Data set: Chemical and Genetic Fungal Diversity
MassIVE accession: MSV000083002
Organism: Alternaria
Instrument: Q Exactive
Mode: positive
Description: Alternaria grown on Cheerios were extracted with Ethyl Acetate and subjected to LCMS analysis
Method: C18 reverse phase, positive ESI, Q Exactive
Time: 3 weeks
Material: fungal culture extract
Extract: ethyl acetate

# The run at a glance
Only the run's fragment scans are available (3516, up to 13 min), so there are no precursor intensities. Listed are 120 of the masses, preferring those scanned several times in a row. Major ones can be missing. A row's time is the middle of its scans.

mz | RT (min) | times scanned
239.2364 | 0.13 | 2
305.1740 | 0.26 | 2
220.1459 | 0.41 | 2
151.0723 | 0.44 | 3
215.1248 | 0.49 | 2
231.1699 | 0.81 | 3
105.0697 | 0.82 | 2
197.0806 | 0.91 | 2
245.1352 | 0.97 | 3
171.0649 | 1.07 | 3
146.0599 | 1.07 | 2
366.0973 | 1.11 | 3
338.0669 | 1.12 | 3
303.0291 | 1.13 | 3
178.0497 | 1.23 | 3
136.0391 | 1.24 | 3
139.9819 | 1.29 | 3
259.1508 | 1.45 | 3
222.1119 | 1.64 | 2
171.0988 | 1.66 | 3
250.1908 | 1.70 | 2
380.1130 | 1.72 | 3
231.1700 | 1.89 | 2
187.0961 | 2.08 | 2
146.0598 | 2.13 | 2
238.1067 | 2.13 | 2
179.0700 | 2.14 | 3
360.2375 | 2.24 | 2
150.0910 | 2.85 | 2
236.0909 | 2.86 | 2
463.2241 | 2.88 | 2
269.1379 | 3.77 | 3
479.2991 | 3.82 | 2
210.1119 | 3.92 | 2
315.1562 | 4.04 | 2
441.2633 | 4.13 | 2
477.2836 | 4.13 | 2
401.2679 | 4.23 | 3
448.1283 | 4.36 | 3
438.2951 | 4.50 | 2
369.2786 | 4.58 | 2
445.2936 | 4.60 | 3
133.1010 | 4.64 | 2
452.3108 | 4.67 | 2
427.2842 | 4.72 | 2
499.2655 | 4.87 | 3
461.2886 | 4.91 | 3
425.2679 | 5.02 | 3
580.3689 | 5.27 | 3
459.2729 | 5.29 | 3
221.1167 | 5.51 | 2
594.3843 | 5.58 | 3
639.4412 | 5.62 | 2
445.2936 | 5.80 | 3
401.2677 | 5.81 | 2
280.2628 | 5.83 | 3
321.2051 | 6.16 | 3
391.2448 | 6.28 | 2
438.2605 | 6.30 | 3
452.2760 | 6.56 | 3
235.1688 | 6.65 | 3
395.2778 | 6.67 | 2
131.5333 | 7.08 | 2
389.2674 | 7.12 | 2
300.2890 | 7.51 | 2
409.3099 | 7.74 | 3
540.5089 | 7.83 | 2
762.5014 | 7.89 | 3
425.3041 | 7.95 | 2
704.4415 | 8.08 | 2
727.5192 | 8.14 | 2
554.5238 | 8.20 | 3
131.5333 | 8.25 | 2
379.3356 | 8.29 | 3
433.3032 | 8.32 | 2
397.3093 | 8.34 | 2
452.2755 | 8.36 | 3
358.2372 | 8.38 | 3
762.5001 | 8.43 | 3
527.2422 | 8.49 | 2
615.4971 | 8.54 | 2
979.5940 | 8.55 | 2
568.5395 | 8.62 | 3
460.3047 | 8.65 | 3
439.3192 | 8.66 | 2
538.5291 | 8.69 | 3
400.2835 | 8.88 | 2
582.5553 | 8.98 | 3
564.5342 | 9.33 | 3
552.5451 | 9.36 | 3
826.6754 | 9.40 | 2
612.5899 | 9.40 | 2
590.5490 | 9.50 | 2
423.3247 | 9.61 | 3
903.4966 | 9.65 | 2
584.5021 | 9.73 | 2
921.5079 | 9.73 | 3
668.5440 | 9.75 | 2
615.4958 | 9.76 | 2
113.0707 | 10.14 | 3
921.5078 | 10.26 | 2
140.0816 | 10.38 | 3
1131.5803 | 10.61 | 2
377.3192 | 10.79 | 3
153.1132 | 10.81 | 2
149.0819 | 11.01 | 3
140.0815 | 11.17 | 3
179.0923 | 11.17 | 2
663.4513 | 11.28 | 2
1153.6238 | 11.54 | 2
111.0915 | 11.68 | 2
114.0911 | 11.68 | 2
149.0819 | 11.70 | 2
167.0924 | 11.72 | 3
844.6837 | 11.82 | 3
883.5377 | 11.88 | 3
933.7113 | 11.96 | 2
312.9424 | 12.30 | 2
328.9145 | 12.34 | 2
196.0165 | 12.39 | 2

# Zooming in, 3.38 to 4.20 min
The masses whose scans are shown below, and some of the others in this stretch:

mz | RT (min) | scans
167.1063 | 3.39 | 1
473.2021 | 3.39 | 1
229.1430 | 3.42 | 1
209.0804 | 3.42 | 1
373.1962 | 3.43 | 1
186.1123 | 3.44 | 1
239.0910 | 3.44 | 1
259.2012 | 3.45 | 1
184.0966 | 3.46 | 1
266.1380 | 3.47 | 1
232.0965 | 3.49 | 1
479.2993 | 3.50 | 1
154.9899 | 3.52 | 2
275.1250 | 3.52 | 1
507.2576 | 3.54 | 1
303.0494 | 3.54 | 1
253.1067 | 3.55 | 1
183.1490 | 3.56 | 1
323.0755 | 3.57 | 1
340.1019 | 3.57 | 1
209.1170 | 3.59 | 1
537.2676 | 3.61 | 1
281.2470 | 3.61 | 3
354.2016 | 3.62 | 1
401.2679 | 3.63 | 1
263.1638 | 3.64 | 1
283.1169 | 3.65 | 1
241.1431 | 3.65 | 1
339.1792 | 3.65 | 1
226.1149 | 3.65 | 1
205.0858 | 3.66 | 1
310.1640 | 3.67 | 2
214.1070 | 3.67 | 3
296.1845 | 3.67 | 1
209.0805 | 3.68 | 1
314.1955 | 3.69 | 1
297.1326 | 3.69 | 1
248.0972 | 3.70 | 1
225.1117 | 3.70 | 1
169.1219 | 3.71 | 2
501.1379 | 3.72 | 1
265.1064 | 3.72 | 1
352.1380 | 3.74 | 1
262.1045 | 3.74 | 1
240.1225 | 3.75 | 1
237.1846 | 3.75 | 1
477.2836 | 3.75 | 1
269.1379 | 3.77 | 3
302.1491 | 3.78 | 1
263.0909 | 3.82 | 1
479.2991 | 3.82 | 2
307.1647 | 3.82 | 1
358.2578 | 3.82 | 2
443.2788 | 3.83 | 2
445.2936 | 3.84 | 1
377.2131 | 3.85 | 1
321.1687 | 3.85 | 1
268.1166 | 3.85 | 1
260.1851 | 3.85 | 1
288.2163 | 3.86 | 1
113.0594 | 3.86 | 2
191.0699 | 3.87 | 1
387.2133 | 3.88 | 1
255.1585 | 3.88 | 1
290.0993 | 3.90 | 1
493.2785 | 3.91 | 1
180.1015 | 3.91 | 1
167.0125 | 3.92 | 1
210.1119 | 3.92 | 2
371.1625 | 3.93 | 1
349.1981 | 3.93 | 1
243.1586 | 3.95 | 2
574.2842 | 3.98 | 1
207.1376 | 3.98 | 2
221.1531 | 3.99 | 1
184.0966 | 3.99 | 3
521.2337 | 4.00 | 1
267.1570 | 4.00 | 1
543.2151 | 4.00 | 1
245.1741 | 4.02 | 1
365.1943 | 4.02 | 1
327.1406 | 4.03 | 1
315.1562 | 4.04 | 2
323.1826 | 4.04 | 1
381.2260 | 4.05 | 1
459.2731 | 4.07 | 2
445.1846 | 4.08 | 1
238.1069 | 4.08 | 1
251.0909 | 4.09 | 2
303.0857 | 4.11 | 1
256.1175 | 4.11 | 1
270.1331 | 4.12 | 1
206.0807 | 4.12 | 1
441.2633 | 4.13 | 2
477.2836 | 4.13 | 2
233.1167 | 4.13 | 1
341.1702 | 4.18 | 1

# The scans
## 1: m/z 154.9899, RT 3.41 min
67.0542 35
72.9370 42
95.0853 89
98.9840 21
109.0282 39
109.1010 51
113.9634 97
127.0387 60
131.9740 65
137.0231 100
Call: Likely iron adduct ion: FeC4H7N2O+. Confidence 0.93.

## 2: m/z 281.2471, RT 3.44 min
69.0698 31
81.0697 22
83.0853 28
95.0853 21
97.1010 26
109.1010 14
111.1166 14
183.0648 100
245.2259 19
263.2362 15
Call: Mass differences fit H2O to 263.2362, 2 H2O to 245.2259. Ion formula C18H33O2+; adduct and structure open. Confidence 1.00.

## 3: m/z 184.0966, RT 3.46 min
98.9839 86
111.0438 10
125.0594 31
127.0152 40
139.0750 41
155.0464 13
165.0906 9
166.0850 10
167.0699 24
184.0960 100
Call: Mass differences fit NH3 to 167.0699, H2O to 166.0850, CH3NO to 139.0750. C9H14NO3+; most likely C9H13NO3 as [M+H]+. No structure assigned.

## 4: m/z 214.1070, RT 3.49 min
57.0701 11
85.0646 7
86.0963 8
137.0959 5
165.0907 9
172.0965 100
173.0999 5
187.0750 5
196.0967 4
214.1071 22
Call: Ion formula C10H16NO4+; adduct and structure open. Confidence 1.00.

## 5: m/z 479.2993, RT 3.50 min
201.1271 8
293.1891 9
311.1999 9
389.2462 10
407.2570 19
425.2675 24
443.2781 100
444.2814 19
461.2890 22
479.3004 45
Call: Ion formula C27H43O7+; adduct and structure open. Confidence 1.00.

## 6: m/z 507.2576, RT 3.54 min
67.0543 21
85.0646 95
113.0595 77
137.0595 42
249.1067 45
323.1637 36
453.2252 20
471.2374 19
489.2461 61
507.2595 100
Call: Mass differences fit H2O to 489.2461, 2 H2O to 471.2374, 3 H2O to 453.2252. C27H39O9+; most likely C27H38O9 as [M+H]+. No structure assigned. Confidence 0.90.

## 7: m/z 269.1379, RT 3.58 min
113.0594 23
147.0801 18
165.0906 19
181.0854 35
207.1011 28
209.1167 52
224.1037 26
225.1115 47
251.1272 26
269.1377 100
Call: Ion formula C14H21O5+; adduct and structure open. May be an in-source fragment. Confidence 1.00.

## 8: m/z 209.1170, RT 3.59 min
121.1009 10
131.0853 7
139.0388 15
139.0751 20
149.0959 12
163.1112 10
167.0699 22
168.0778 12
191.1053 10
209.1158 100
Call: Ion formula C12H17O3+; adduct and structure open. Confidence 1.00. Class: Pyrans. May be an in-source fragment.

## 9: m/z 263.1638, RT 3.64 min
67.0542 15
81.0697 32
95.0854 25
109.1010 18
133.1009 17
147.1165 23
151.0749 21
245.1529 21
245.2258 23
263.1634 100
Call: Ion formula C16H23O3+; adduct and structure open. Confidence 1.00.
Ranked candidates for C16H24O4 [M+H-H2O]+: CC1CCCC=CC2CC(O)CC2C(O)C=CC(=O)O1 28%; not listed 72%

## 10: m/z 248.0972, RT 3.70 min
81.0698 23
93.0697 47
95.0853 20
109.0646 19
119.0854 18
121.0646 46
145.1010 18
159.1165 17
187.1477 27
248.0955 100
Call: Unknown.

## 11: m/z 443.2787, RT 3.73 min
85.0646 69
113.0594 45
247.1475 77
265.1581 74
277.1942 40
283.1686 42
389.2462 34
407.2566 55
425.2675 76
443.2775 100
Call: Mass differences fit H2O to 425.2675, 3 H2O to 389.2462. Ion formula probably C27H39O5+. This ion alone may not settle the call. Confidence 0.89.

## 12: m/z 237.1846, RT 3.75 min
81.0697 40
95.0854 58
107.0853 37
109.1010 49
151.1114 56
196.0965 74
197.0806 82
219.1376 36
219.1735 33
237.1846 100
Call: Mass differences fit H2O to 219.1735. C15H25O2+; most likely C15H24O2 as [M+H]+. No structure assigned. Confidence 0.78.

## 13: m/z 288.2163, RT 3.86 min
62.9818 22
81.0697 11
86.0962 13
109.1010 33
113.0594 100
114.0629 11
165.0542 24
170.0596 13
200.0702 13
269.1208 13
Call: C15H30NO4+; most likely C15H26O4 as [M+NH4]+. No structure assigned. Confidence 0.75.

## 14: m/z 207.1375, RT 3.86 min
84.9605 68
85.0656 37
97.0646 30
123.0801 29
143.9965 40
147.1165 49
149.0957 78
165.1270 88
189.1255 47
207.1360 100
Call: Mass differences fit C2H2O to 165.1270, C2H4O2 to 147.1165. By mass alone: 165.1270 C11H17O+, 149.0957 C10H13O+, 147.1165 C11H15+, 123.0801 C8H11O+, 97.0646 C6H9O+.

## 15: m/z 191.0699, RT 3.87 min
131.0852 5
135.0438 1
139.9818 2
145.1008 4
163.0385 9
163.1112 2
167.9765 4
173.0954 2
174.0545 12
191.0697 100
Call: Mass differences fit C2H4 to 163.0385. Ion formula probably C11H11O3+.

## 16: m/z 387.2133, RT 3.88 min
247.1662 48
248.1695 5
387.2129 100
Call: C21H32NaO5+; most likely C21H32O5 as [M+Na]+. No structure assigned. This scan alone may not settle the call. Confidence 0.82.

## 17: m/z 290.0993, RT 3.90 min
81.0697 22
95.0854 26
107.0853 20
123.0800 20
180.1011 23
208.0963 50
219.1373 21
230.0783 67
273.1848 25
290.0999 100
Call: Mass differences fit C2H4O2 to 230.0783. Ion formula probably C13H17NNaO5+. Confidence 0.58.

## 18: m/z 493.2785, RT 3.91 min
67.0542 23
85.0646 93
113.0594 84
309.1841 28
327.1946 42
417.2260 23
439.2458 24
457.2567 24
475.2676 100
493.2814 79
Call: Ion formula C27H41O8+; adduct and structure open. Confidence 0.98. Class: Steroids and steroid derivatives.

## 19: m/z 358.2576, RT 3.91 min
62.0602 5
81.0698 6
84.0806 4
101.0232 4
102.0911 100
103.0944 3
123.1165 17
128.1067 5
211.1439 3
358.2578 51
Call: Ion formula probably C19H36NO5+. Confidence 0.61.
Ranked candidates for C19H35NO5 [M+H]+: CCCCOC(=O)CCC(=O)OC1CC(C)(C)N(CCO)C(C)(C)C1 (in silico) 12%; not listed 88%

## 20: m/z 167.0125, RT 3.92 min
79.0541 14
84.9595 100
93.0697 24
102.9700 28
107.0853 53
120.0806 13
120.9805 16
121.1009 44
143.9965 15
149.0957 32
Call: Likely calcium adduct ion: CaC5H7N2O2+. This scan alone may not settle the call. Confidence 0.74.

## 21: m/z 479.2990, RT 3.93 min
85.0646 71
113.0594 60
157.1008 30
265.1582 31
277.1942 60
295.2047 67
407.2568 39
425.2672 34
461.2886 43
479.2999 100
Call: Mass differences fit H2O to 461.2886, 3 H2O to 425.2672. C27H43O7+; most likely C27H42O7 as [M+H]+. No structure assigned. Confidence 0.86. Class: Steroids and steroid derivatives.

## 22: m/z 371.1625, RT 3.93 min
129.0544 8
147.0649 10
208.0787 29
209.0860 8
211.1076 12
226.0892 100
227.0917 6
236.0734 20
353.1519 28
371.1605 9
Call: Mass differences fit H2O to 353.1519. By mass alone: 147.0649 C6H11O4+, 129.0544 C6H9O3+. Ranked ion formulas (unconfirmed): C17H27N2O5S+, score 0.79. The first would be C17H26N2O5S as [M+H]+.

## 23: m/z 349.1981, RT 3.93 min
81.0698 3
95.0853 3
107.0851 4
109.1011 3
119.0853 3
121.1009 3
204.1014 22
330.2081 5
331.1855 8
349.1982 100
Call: Ion formula probably C18H30NaO5+. This scan alone may not settle the call.

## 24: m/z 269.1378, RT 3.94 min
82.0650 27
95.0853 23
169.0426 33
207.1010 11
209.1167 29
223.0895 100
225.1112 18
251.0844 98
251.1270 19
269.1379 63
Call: Mass differences fit H2O to 251.1270, C2H4O2 to 209.1167. C14H21O5+; most likely C14H20O5 as [M+H]+. No structure assigned. Some main peaks are unassigned, so the spectrum may be mixed.

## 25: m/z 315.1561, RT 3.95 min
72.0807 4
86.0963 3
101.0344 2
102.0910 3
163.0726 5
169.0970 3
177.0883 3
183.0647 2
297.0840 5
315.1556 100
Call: By mass alone: 169.0970 C8H13N2O2+, 102.0910 C5H12NO+, 101.0344 C3H5N2O2+, 86.0963 C5H12N+, 72.0807 C4H10N+. Commonly read as 86.0963 (leucine or isoleucine immonium), though other structures fit.

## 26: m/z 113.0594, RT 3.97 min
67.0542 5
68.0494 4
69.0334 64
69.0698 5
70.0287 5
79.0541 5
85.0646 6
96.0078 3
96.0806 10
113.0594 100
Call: Tentatively (Hydroxyethyl)methacrylate, C=C(C)C(=O)OCCO (C6H10O3, [M+H-H2O]+). Confidence 0.66.
Ranked candidates for C6H10O3 [M+H-H2O]+: (Hydroxyethyl)methacrylate, C=C(C)C(=O)OCCO 66%; not listed 34%

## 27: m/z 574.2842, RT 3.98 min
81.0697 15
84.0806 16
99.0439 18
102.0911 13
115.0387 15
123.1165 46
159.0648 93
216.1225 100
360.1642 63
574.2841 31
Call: Ion formula probably C27H44NO12+. Confidence 0.78.

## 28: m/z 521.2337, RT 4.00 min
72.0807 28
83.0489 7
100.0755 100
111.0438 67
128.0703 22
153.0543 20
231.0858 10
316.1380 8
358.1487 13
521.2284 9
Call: C22H37N2O12+; most likely C22H36N2O12 as [M+H]+. No structure assigned. Confidence 0.81. Class: Carboxylic acids and derivatives.

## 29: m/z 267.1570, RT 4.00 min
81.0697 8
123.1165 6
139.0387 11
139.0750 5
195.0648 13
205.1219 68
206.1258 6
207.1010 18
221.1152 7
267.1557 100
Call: Mass differences fit C2H6O to 221.1152. Ion formula probably C13H24NaO4+. This ion alone may not settle the call.

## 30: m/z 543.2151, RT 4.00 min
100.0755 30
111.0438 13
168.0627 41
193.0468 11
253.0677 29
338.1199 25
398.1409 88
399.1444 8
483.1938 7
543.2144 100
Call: Elutes with scan 28, and the two masses fit one molecule, C22H36N2O12, as [M+H]+ there and [M+Na]+ here. So this ion is probably C22H36N2NaO12+.

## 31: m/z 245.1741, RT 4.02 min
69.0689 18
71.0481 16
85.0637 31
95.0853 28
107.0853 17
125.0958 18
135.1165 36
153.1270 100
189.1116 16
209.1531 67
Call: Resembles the [M+H]+ spectrum of 2-[(2R,5S)-5-[(2S)-2-hydroxybutyl]oxolan-2-yl]propanoic acid (CCC(O)CC1CCC(C(C)C(=O)O)O1, m/z 217.1434); the precursor differs by +C2H4. (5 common, 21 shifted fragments) Formula C13H24O4, [M+H]+. The scaffold is a hypothesis.

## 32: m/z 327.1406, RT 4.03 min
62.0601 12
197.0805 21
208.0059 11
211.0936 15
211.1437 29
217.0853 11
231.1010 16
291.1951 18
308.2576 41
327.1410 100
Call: By mass alone: 62.0601 C2H8NO+.

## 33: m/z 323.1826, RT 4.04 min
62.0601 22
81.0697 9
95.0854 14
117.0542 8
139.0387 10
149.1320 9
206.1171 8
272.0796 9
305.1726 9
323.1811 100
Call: Mass differences fit H2O to 305.1726. By mass alone: 149.1320 C11H17+, 117.0542 C5H9O3+, 95.0854 C7H11+, 81.0697 C6H9+, 62.0601 C2H8NO+.

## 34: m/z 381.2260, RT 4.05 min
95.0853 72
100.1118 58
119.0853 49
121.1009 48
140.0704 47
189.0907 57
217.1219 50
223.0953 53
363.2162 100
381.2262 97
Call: Mass differences fit H2O to 363.2162. By mass alone: 140.0704 C7H10NO2+, 119.0853 C9H11+, 100.1118 C6H14N+, 95.0853 C7H11+.

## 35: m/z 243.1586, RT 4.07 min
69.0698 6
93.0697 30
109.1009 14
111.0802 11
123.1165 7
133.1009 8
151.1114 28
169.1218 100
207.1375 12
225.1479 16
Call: C13H23O4+; most likely C13H22O4 as [M+H]+. No structure assigned. Confidence 0.97.

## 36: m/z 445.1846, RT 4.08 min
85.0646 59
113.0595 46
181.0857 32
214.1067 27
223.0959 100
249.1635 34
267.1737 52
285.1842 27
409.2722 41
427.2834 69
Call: Ion formula probably C24H29O8+. Confidence 0.78.

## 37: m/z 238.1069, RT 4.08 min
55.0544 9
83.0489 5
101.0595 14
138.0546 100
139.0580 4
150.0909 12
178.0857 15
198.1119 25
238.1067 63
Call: Mass differences fit C2H4O2 to 178.0857. C12H16NO4+; most likely C12H16NO4 as [M]+. No structure assigned. Confidence 0.79.
Ranked candidates for C12H16NO4 [M]+: COC(=O)c1ccc[n+](CCCCC(=O)O)c1 (in silico) 12%; not listed 88%

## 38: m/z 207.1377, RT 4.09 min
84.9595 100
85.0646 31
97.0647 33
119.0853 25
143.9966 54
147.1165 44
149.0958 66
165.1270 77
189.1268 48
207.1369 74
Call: Mass differences fit H2O to 189.1268, C2H2O to 165.1270, C2H4O2 to 147.1165. By mass alone: 165.1270 C11H17O+, 149.0958 C10H13O+, 147.1165 C11H15+, 97.0647 C6H9O+, 85.0646 C5H9O+.

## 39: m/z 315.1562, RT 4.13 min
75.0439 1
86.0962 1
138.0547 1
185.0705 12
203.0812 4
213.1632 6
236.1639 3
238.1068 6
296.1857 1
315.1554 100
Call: Ion formula probably C17H24NaO4+. This ion alone may not settle the call.

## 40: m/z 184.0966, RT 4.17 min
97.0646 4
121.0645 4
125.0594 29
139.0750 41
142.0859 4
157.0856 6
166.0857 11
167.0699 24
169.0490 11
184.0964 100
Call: C9H14NO3+; most likely C9H13NO3 as [M+H]+. No structure assigned. Confidence 0.91.
Ranked candidates for C9H13NO3 [M+H]+: 3-Aipta, CC(=O)C1=C(O)C(C(C)C)NC1=O 15%; not listed 85%

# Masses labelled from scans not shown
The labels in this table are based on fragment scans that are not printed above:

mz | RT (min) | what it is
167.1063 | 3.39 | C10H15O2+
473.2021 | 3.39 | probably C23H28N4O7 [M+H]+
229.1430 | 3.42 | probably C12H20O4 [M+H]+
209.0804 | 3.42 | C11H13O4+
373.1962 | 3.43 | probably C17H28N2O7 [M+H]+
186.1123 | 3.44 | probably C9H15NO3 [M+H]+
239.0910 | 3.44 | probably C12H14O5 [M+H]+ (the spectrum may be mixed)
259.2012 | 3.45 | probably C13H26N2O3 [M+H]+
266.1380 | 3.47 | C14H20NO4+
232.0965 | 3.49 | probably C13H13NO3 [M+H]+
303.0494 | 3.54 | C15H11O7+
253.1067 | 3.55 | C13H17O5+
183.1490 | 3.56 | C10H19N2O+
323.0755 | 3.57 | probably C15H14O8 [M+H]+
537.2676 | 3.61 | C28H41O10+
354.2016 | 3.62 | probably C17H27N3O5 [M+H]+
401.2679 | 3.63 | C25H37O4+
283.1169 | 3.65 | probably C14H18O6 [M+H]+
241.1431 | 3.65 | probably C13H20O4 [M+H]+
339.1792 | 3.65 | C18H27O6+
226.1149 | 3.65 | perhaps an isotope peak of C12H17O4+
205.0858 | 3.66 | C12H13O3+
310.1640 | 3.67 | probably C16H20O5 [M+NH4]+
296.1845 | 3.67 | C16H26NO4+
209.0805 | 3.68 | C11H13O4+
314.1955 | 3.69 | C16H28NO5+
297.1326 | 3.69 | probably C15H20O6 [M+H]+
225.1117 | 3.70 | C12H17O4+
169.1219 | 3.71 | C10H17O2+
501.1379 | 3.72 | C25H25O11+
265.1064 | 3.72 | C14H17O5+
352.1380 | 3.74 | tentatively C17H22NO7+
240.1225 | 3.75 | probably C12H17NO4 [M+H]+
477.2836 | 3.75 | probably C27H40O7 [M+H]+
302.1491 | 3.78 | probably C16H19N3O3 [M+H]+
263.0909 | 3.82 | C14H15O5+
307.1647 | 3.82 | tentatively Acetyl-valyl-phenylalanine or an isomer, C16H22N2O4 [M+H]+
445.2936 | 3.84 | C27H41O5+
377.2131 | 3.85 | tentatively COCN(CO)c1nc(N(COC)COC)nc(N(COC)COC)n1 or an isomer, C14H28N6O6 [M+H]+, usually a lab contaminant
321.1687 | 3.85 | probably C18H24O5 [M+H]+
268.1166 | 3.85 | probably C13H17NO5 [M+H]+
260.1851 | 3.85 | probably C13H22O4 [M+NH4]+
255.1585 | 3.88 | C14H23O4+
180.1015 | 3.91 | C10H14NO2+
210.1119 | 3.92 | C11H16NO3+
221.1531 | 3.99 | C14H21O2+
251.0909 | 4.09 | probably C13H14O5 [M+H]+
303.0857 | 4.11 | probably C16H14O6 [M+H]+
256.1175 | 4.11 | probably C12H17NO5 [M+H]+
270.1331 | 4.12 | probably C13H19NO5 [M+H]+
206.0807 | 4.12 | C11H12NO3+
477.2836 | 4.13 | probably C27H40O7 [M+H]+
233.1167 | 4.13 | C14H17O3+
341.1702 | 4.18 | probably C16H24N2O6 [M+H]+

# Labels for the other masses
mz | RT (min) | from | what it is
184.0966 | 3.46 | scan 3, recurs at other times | probably C9H13NO3 [M+H]+ (perhaps background, or a peak's tail)
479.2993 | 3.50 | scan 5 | C27H43O7+
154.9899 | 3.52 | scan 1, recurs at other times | probably an iron adduct ion (perhaps background, or a peak's tail)
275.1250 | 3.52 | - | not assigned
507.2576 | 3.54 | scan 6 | probably C27H38O9 [M+H]+
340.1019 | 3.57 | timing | probably [M+NH4]+ of the molecule that gives 323.0755 (C15H14O8)
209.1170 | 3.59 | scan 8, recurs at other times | C12H17O3+ (perhaps background, or a peak's tail)
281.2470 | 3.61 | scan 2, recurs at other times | C18H33O2+ (perhaps background, or a peak's tail)
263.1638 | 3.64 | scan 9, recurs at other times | C16H23O3+ (perhaps background, or a peak's tail)
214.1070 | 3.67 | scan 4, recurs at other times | C10H16NO4+ (perhaps background, or a peak's tail)
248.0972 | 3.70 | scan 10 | not assigned
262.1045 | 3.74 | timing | probably [M+Na]+ of the molecule that gives 240.1225 (C12H17NO4)
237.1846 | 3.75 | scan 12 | probably C15H24O2 [M+H]+
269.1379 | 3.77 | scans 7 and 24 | probably C14H20O5 [M+H]+ (the spectrum may be mixed)
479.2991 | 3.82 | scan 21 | probably C27H42O7 [M+H]+
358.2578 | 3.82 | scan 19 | tentatively C19H36NO5+
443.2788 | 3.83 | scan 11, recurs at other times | tentatively C27H39O5+ (perhaps background, or a peak's tail)
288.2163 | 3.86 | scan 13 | probably C15H26O4 [M+NH4]+
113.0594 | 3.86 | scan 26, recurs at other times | tentatively (Hydroxyethyl)methacrylate, C6H10O3 [M+H-H2O]+, usually a lab contaminant (perhaps background, or a peak's tail)
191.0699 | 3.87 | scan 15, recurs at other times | tentatively C11H11O3+ (perhaps background, or a peak's tail)
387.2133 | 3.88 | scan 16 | probably C21H32O5 [M+Na]+
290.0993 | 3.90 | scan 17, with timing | probably [M+Na]+ of the molecule that gives 268.1166 (C13H17NO5)
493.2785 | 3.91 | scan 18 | C27H41O8+
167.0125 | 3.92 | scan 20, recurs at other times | probably a calcium adduct ion (perhaps background, or a peak's tail)
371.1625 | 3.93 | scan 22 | not assigned
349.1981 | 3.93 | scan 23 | tentatively C18H30NaO5+
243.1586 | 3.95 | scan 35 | probably C13H22O4 [M+H]+
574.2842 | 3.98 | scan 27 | tentatively C27H44NO12+
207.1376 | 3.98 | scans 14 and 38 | not assigned
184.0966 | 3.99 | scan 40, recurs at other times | probably C9H13NO3 [M+H]+ (perhaps background, or a peak's tail)
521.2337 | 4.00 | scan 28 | probably C22H36N2O12 [M+H]+
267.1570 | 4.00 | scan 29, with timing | probably [M+Na]+ of the molecule that gives 245.1741 (C13H24O4)
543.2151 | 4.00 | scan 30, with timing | probably [M+Na]+ of the molecule that gives 521.2337 (C22H36N2O12)
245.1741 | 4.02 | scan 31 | probably C13H24O4 [M+H]+
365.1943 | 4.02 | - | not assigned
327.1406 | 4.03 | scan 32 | not assigned
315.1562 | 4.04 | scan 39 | tentatively C17H24NaO4+
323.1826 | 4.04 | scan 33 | not assigned
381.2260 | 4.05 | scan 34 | not assigned
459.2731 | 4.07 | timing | probably [M+H-H2O]+ of the molecule that gives 477.2836 (C27H40O7)
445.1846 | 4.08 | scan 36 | tentatively C24H29O8+
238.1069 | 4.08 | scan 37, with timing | probably [M+H-H2O]+ of the molecule that gives 256.1175 (C12H17NO5)
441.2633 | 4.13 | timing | probably [M+H-2H2O]+ of the molecule that gives 477.2836 (C27H40O7)

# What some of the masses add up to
- At 3.57 min, 2 masses probably come from one molecule, C15H14O8: 323.0755 [M+H]+ and 340.1019 [M+NH4]+.
- At 3.75 min, 2 masses probably come from one molecule, C12H17NO4: 240.1225 [M+H]+ and 262.1045 [M+Na]+.
- At 3.85 min, 2 masses probably come from one molecule, C13H17NO5: 268.1166 [M+H]+ and 290.0993 [M+Na]+.
- At 4.00 min, 2 masses probably come from one molecule, C22H36N2O12: 521.2337 [M+H]+ and 543.2151 [M+Na]+.
- At 4.02 min, 2 masses probably come from one molecule, C13H24O4: 245.1741 [M+H]+ and 267.1570 [M+Na]+.
- At 4.11 min, 2 masses probably come from one molecule, C12H17NO5: 256.1175 [M+H]+ and 238.1069 [M+H-H2O]+.
- At 4.13 min, 3 masses probably come from one molecule, C27H40O7: 477.2836 [M+H]+, 459.2731 [M+H-H2O]+ and 441.2633 [M+H-2H2O]+.